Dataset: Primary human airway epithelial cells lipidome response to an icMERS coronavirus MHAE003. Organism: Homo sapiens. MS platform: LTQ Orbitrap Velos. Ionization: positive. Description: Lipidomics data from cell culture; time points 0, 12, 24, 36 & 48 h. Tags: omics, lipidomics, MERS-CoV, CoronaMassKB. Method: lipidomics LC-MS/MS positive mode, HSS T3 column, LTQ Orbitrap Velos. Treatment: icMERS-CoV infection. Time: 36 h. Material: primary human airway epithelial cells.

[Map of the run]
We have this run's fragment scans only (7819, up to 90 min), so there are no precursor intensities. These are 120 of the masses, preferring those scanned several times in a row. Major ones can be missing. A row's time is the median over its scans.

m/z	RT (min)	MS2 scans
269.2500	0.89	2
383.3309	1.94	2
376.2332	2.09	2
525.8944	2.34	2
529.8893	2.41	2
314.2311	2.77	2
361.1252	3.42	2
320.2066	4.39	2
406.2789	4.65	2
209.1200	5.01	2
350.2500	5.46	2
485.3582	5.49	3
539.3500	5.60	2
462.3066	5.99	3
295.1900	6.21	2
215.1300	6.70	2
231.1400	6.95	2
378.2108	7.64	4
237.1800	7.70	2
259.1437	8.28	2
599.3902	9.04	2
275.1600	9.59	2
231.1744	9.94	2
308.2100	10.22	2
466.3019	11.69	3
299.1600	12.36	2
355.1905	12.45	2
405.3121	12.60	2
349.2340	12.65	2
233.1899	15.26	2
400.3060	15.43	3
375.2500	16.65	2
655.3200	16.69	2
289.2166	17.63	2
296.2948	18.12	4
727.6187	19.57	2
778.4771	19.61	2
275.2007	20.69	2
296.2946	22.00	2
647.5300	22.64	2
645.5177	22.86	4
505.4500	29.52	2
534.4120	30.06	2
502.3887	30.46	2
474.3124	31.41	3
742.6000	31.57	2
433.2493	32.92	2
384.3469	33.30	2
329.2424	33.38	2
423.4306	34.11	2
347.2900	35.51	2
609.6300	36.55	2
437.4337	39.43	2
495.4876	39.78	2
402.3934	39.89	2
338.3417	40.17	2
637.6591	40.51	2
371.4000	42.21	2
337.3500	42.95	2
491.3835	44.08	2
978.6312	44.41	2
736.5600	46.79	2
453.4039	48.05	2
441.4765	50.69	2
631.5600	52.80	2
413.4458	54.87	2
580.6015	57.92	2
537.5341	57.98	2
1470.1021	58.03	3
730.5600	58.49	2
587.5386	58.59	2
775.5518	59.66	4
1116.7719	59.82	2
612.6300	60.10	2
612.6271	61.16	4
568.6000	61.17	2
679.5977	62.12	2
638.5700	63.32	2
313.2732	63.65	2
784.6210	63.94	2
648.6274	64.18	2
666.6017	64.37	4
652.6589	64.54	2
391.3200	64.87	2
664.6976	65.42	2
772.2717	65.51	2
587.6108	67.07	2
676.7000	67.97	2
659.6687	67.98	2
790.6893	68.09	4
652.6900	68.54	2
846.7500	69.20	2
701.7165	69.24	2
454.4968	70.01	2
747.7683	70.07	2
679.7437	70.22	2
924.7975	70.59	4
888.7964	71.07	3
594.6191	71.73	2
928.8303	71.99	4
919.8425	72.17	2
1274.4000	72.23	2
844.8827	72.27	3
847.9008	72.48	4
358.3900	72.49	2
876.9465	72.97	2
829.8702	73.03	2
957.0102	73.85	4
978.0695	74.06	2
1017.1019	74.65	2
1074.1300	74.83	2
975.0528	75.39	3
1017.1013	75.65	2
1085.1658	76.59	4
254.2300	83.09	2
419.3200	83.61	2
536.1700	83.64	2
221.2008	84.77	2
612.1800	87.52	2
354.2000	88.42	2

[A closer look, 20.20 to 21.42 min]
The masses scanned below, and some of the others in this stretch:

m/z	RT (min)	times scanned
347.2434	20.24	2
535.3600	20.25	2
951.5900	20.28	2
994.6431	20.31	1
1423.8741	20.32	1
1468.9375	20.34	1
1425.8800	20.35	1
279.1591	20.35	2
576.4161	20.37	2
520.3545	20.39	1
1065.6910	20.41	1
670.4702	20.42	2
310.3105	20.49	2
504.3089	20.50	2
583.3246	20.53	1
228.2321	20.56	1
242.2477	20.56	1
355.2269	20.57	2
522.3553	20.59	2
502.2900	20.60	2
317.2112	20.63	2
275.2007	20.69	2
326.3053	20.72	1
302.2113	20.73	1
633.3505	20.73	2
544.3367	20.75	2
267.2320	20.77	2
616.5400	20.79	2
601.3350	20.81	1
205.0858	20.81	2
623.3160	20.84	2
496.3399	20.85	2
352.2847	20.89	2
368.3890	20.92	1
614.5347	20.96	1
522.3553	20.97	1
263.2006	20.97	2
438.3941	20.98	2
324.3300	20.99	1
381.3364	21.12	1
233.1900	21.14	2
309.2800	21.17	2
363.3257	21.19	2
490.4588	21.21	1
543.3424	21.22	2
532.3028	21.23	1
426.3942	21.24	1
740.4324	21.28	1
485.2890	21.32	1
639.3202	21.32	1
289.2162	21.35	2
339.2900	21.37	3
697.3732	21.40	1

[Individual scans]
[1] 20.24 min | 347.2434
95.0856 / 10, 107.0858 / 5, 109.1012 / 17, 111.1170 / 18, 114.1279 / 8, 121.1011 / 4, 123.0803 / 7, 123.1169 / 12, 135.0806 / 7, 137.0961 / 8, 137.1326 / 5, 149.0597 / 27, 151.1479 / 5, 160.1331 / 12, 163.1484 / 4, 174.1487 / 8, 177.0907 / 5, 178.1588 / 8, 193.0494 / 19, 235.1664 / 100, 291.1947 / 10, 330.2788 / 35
By mass alone: 151.1479 C11H19+, 123.1169 C9H15+, 114.1279 C7H16N+, 111.1170 C8H15+, 109.1012 C8H13+, 95.0856 C7H11+.

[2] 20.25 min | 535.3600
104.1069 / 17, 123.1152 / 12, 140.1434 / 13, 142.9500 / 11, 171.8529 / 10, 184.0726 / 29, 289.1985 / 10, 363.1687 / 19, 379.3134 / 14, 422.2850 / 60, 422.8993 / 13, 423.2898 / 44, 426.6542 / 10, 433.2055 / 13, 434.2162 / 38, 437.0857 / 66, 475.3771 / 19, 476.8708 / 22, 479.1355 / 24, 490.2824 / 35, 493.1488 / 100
By mass alone: 140.1434 C9H18N+, 104.1069 C5H14NO+. Commonly read as 104.1069 (choline), though other structures fit.

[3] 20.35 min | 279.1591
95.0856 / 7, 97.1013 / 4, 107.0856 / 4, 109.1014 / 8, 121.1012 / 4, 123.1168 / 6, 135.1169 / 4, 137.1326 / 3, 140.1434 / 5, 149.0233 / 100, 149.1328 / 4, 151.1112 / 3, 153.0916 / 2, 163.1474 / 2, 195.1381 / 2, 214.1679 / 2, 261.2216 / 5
C16H23O4+; most likely C16H22O4 as [M+H]+. No structure assigned. Estimated probability 0.94. Likely class: Benzene and substituted derivatives.
Annotated peaks: m/z 95.0856 C7H11+ loss of C9H12O4 | m/z 107.0856 C8H11+ loss of C8H12O4 | m/z 109.1014 C8H13+ loss of C8H10O4 | m/z 121.1012 C9H13+ loss of C7H10O4 | m/z 123.1168 C9H15+ loss of C7H8O4 | m/z 149.0233 C8H5O3+ loss of C8H18O | m/z 149.1328 C11H17+ loss of C5H6O4

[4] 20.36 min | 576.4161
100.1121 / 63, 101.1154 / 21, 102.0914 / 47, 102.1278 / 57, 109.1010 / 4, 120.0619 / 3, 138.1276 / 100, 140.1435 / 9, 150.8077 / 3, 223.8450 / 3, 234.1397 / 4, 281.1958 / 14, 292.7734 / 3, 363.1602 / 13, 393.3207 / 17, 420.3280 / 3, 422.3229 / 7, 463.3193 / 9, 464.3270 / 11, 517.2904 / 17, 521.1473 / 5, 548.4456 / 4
By mass alone: 140.1435 C9H18N+, 138.1276 C9H16N+, 102.1278 C6H16N+, 100.1121 C6H14N+.

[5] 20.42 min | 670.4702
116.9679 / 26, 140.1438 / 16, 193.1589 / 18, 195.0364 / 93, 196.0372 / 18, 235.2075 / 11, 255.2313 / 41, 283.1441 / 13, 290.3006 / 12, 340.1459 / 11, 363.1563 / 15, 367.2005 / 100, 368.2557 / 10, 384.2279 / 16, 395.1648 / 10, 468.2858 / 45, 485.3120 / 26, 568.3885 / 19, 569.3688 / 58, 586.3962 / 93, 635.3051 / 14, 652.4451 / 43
By mass alone: 140.1438 C9H18N+.

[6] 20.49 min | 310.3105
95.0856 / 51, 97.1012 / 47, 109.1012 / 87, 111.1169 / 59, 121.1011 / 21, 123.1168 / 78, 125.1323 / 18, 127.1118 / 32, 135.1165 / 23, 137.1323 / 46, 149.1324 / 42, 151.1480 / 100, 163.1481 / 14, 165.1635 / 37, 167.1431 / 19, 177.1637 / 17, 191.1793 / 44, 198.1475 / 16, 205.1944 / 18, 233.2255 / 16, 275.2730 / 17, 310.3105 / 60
Tentative composition C20H40NO+. Estimated probability 0.55.
Annotated peaks: m/z 95.0856 C7H11+ | m/z 97.1012 C7H13+ | m/z 109.1012 C8H13+ | m/z 111.1169 C8H15+ loss of C12H25NO | m/z 121.1011 C9H13+ | m/z 123.1168 C9H15+ loss of C11H25NO | m/z 125.1323 C9H17+ loss of C11H23NO | m/z 127.1118 C8H15O+ loss of C12H25N | m/z 135.1165 C10H15+ | m/z 137.1323 C10H17+ loss of C10H23NO | m/z 149.1324 C11H17+ | m/z 151.1480 C11H19+ loss of C9H21NO | m/z 163.1481 C12H19+ | m/z 165.1635 C12H21+ loss of C8H19NO | m/z 167.1431 C11H19O+ loss of C9H21N | m/z 233.2255 C17H29+ | m/z 275.2730 C20H35+ loss of H2O + NH3 | m/z 310.3105 C20H40NO+ precursor

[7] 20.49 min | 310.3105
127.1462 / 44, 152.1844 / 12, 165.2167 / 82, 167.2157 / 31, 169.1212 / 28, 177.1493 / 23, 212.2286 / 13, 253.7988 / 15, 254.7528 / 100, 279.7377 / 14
Tentative composition C20H40NO+. Much of the strong signal is not assigned to this ion.

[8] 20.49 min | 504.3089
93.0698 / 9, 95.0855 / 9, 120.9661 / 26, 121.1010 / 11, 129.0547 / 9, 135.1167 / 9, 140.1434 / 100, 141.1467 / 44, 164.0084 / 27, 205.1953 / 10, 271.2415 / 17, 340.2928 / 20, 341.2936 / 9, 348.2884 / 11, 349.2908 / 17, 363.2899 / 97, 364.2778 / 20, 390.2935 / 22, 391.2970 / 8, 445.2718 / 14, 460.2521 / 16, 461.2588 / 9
Level 3: LPE 20:3 | C25H46NO7P | [M+H]+.
Annotated peaks: m/z 93.0698 C7H9+ | m/z 95.0855 C7H11+ | m/z 121.1010 C9H13+ | m/z 129.0547 C6H9O3+ | m/z 135.1167 C10H15+ | m/z 140.1434 C9H18N+ | m/z 205.1953 C15H25+ | m/z 271.2415 C20H31+ | m/z 348.2884 C22H38NO2+ loss of C3H9O5P | m/z 363.2899 C23H39O3+ loss of C2H8NO4P | m/z 445.2718 C23H42O6P+ loss of C2H5NO

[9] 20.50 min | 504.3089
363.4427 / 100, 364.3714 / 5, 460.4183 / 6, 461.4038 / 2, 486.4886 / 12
Tentative composition C25H47NO7P+. A better scan would help confirm this. Much of the strong signal is not assigned to this ion.

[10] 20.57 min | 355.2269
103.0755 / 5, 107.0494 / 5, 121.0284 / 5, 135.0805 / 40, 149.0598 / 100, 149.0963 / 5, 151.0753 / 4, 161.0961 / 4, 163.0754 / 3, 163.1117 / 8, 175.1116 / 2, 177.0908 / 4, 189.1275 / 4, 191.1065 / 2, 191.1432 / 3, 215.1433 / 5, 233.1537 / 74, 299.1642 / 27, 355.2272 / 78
Ion formula C23H31O3+; adduct and structure open. Estimated probability 0.99.
Annotated peaks: m/z 103.0755 C5H11O2+ | m/z 107.0494 C7H7O+ | m/z 121.0284 C7H5O2+ | m/z 135.0805 C9H11O+ | m/z 149.0598 C9H9O2+ | m/z 149.0963 C10H13O+ | m/z 151.0753 C9H11O2+ | m/z 161.0961 C11H13O+ loss of C12H18O2 | m/z 163.1117 C11H15O+ loss of C12H16O2 | m/z 215.1433 C15H19O+ loss of C8H12O2 | m/z 233.1537 C15H21O2+ loss of C8H10O | m/z 299.1642 C19H23O3+ loss of C4H8 | m/z 355.2272 C23H31O3+ precursor

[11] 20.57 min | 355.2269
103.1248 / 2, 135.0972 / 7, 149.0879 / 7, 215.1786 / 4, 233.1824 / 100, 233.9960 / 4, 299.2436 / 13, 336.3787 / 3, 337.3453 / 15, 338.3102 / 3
Ion formula C23H31O3+; adduct and structure open. A better scan would help confirm this. Much of the strong signal is not assigned to this ion.

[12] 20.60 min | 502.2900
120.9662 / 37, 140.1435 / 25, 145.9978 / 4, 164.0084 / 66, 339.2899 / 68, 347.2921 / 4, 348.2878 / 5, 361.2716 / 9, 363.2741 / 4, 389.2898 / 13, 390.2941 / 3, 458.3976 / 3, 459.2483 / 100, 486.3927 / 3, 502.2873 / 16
Tentative: LPE 18:1 (C23H46NO7P, [M+Na]+). (lysophosphatidylethanolamine).
Annotated peaks: m/z 145.9978 C2H6NNaO3P+ | m/z 164.0084 C2H8NNaO4P+ | m/z 339.2899 C21H39O3+ loss of C2H7NNaO4P | m/z 361.2716 C21H38NaO3+ loss of C2H8NO4P | m/z 459.2483 C21H41NaO7P+ loss of C2H5N | m/z 502.2873 C23H46NNaO7P+ precursor

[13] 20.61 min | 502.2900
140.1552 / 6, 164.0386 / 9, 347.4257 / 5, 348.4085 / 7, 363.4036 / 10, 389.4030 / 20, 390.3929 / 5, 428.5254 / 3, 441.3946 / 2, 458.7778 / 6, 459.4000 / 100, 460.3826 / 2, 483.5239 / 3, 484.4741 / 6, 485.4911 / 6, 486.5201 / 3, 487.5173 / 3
Ion formula C23H46NNaO7P+; adduct and structure open. A better scan would help confirm this. Much of the strong signal is not assigned to this ion.

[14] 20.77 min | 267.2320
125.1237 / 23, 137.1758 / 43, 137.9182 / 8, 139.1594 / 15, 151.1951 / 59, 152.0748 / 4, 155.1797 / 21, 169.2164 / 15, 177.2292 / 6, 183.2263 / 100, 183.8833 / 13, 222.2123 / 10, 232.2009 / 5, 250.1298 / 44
Ion formula C17H31O2+; adduct and structure open. A better scan would help confirm this. Much of the strong signal is not assigned to this ion.

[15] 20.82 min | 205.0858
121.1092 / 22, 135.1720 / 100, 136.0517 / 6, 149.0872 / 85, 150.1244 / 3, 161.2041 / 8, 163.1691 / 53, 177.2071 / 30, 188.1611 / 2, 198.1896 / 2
Ion formula C12H13O3+; adduct and structure open. A better scan would help confirm this. Much of the strong signal is not assigned to this ion.

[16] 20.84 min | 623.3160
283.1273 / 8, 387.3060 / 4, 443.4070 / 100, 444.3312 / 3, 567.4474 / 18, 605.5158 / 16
Ion formula C27H53NaO12P+; adduct and structure open. A better scan would help confirm this. Much of the strong signal is not assigned to this ion.

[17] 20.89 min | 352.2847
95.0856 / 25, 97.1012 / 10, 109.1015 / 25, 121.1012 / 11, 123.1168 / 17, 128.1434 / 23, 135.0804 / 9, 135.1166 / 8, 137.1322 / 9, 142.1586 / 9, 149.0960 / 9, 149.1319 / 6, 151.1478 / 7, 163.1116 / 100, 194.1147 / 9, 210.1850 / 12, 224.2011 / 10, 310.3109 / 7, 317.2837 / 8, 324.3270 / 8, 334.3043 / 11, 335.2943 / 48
C21H38NO3+; most likely C21H37NO3 as [M+H]+. No structure assigned. Estimated probability 0.84.
Annotated peaks: m/z 95.0856 C7H11+ | m/z 97.1012 C7H13+ | m/z 109.1015 C8H13+ | m/z 121.1012 C9H13+ | m/z 123.1168 C9H15+ | m/z 128.1434 C8H18N+ | m/z 135.0804 C9H11O+ | m/z 135.1166 C10H15+ | m/z 137.1322 C10H17+ | m/z 142.1586 C9H20N+ | m/z 149.0960 C10H13O+ | m/z 149.1319 C11H17+ | m/z 151.1478 C11H19+ | m/z 163.1116 C11H15O+ loss of C10H23NO2 | m/z 210.1850 C13H24NO+ loss of C8H14O2 | m/z 224.2011 C14H26NO+ loss of C7H12O2

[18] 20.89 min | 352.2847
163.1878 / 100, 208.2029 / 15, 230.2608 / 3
Tentative composition C21H38NO3+. Much of the strong signal is not assigned to this ion.

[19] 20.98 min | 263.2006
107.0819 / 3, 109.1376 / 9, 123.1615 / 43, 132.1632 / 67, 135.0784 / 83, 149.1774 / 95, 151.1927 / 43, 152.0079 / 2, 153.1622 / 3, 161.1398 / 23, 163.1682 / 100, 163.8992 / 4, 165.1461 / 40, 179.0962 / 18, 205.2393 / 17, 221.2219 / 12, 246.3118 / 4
Ion formula C17H27O2+; adduct and structure open. A better scan would help confirm this. Much of the strong signal is not assigned to this ion.

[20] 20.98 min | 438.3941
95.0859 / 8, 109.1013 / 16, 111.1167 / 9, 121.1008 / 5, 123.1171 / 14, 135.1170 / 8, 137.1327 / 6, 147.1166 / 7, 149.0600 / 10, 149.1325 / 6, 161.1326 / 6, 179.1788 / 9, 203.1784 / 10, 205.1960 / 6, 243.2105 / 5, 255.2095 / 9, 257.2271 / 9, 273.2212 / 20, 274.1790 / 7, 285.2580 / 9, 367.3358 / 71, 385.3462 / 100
C27H52NO3+; most likely C27H48O3 as [M+NH4]+. No structure assigned. Estimated probability 0.78. Likely class: Steroids and steroid derivatives.
Chance of each structure for C27H48O3 [M+NH4]+: Cholestane-3,5,6-triol, CC(C)CCCC(C)C1CCC2C3CC(O)C4(O)CC(O)CCC4(C)C3CCC12C 7% | 5beta-Cholestane-3beta,7alpha,25-triol, CC(CCCC(C)(C)O)C1CCC2C3C(O)CC4CC(O)CCC4(C)C3CCC12C 4% | 5beta-cholestane-3alpha,7alpha,12alpha-triol, CC(C)CCCC(C)C1CCC2C3C(O)CC4CC(O)CCC4(C)C3CC(O)C12C 4% | none of these 85%
Annotated peaks: m/z 95.0859 C7H11+ | m/z 109.1013 C8H13+ | m/z 111.1167 C8H15+ | m/z 121.1008 C9H13+ | m/z 123.1171 C9H15+ | m/z 135.1170 C10H15+ | m/z 137.1327 C10H17+ | m/z 147.1166 C11H15+ | m/z 149.0600 C9H9O2+ | m/z 149.1325 C11H17+ | m/z 161.1326 C12H17+ | m/z 179.1788 C13H23+ | m/z 203.1784 C15H23+ | m/z 205.1960 C15H25+ | m/z 367.3358 C27H43+ | m/z 385.3462 C27H45O+ loss of 2 H2O + NH3

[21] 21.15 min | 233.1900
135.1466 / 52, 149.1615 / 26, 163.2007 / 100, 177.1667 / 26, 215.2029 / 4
Ion formula C16H25O+; adduct and structure open. A better scan would help confirm this. Much of the strong signal is not assigned to this ion.

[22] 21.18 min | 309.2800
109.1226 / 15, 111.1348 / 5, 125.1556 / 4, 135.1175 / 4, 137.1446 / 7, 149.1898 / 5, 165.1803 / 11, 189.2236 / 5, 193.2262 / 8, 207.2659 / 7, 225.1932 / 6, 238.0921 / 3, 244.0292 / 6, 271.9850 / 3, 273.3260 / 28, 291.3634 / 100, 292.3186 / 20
Ion formula C20H37O2+; adduct and structure open. A better scan would help confirm this. Much of the strong signal is not assigned to this ion.

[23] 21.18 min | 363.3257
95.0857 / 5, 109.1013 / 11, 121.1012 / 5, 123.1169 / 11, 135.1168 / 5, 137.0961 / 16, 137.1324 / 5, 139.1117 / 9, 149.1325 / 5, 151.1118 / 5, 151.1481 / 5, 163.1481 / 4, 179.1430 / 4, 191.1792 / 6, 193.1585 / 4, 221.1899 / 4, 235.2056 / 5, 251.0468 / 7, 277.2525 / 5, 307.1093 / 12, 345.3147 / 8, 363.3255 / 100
Tentative composition C24H43O2+. Estimated probability 0.81.
Annotated peaks: m/z 95.0857 C7H11+ | m/z 109.1013 C8H13+ | m/z 121.1012 C9H13+ | m/z 123.1169 C9H15+ | m/z 135.1168 C10H15+ | m/z 137.0961 C9H13O+ | m/z 137.1324 C10H17+ | m/z 139.1117 C9H15O+ | m/z 149.1325 C11H17+ | m/z 151.1118 C10H15O+ | m/z 151.1481 C11H19+ | m/z 163.1481 C12H19+ | m/z 179.1430 C12H19O+ loss of C12H24O | m/z 191.1792 C14H23+ loss of C10H20O2 | m/z 193.1585 C13H21O+ loss of C11H22O | m/z 221.1899 C15H25O+ loss of C9H18O | m/z 235.2056 C16H27O+ loss of C8H16O | m/z 277.2525 C19H33O+ loss of C5H10O | m/z 345.3147 C24H41O+ loss of H2O | m/z 363.3255 C24H43O2+ precursor

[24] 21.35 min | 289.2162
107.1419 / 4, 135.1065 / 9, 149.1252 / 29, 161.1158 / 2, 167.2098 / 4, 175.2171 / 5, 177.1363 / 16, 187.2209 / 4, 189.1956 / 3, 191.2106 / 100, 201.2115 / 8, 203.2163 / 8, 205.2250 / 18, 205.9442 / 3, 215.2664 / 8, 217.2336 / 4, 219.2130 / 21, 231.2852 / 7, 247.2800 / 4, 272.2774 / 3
Ion formula C19H29O2+; adduct and structure open. A better scan would help confirm this. Much of the strong signal is not assigned to this ion.

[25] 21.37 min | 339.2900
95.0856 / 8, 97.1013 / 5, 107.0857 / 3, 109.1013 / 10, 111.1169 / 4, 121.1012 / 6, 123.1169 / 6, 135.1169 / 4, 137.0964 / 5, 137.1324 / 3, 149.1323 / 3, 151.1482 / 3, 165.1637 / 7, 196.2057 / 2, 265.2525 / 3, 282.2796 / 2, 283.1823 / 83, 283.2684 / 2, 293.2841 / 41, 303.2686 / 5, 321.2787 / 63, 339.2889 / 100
C21H39O3+; most likely C21H38O3 as [M+H]+. No structure assigned. Estimated probability 0.74.
Annotated peaks: m/z 95.0856 C7H11+ | m/z 97.1013 C7H13+ | m/z 109.1013 C8H13+ | m/z 111.1169 C8H15+ | m/z 121.1012 C9H13+ | m/z 123.1169 C9H15+ | m/z 135.1169 C10H15+ | m/z 137.0964 C9H13O+ | m/z 165.1637 C12H21+ loss of C9H18O3 | m/z 293.2841 C20H37O+ loss of CH2O2 | m/z 303.2686 C21H35O+ loss of 2 H2O | m/z 321.2787 C21H37O2+ loss of H2O | m/z 339.2889 C21H39O3+ precursor

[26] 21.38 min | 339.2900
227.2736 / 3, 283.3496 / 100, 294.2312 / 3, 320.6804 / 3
Ion formula C21H39O3+; adduct and structure open. A better scan would help confirm this. Much of the strong signal is not assigned to this ion.

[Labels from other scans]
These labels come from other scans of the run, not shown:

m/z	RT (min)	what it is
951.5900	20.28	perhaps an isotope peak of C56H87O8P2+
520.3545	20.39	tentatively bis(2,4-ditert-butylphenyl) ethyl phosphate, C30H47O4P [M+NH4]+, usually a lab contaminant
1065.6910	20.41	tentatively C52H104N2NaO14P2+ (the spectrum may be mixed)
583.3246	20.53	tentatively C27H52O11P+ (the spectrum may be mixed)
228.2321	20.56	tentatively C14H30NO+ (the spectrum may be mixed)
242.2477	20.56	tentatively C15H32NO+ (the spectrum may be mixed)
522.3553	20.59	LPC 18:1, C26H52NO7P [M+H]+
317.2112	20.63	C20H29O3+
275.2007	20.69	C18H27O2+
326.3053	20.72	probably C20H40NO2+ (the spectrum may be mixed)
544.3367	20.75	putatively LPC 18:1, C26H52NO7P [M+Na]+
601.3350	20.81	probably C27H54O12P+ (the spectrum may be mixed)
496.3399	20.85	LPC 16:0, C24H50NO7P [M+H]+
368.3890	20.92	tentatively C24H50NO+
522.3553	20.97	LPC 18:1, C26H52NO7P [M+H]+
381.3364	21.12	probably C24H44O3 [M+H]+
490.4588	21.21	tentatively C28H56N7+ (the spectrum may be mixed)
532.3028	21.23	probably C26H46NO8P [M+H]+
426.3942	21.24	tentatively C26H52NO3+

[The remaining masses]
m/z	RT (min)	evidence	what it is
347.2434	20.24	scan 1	unlabelled
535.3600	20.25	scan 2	unlabelled
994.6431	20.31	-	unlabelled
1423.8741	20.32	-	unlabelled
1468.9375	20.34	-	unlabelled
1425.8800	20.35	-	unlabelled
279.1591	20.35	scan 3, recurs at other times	probably C16H22O4 [M+H]+ (perhaps background, or a peak's tail)
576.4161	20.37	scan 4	unlabelled
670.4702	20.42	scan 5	unlabelled
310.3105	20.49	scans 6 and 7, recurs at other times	tentatively C20H40NO+ (perhaps background, or a peak's tail)
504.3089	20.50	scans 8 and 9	LPE 20:3, C25H46NO7P [M+H]+
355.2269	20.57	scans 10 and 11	C23H31O3+
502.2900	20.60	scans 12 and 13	tentatively LPE 18:1 or an isomer, C23H46NO7P [M+Na]+
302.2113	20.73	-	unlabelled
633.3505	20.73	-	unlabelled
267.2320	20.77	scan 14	probably C17H31O2+ (the spectrum may be mixed)
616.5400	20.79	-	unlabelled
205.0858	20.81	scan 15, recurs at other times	probably C12H13O3+ (the spectrum may be mixed) (perhaps background, or a peak's tail)
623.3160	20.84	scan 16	probably C27H53NaO12P+ (the spectrum may be mixed)
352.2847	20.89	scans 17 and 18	probably C21H37NO3 [M+H]+
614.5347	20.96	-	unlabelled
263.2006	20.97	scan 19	probably C17H27O2+ (the spectrum may be mixed)
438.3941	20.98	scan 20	probably C27H48O3 [M+NH4]+
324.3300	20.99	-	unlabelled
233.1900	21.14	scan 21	probably C16H25O+ (the spectrum may be mixed)
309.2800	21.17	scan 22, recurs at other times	probably C20H37O2+ (the spectrum may be mixed) (perhaps background, or a peak's tail)
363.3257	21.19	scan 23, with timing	probably [M+H-H2O]+ of the molecule that gives 381.3364 (C24H44O3)
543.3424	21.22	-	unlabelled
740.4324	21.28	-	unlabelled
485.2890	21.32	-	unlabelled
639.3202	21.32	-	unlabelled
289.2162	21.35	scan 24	probably C19H29O2+ (the spectrum may be mixed)
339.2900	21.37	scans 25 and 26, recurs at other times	probably C21H38O3 [M+H]+ (perhaps background, or a peak's tail)
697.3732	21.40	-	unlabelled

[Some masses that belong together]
- At 21.12 min, 2 masses probably come from one molecule, C24H44O3: 381.3364 [M+H]+ and 363.3257 [M+H-H2O]+.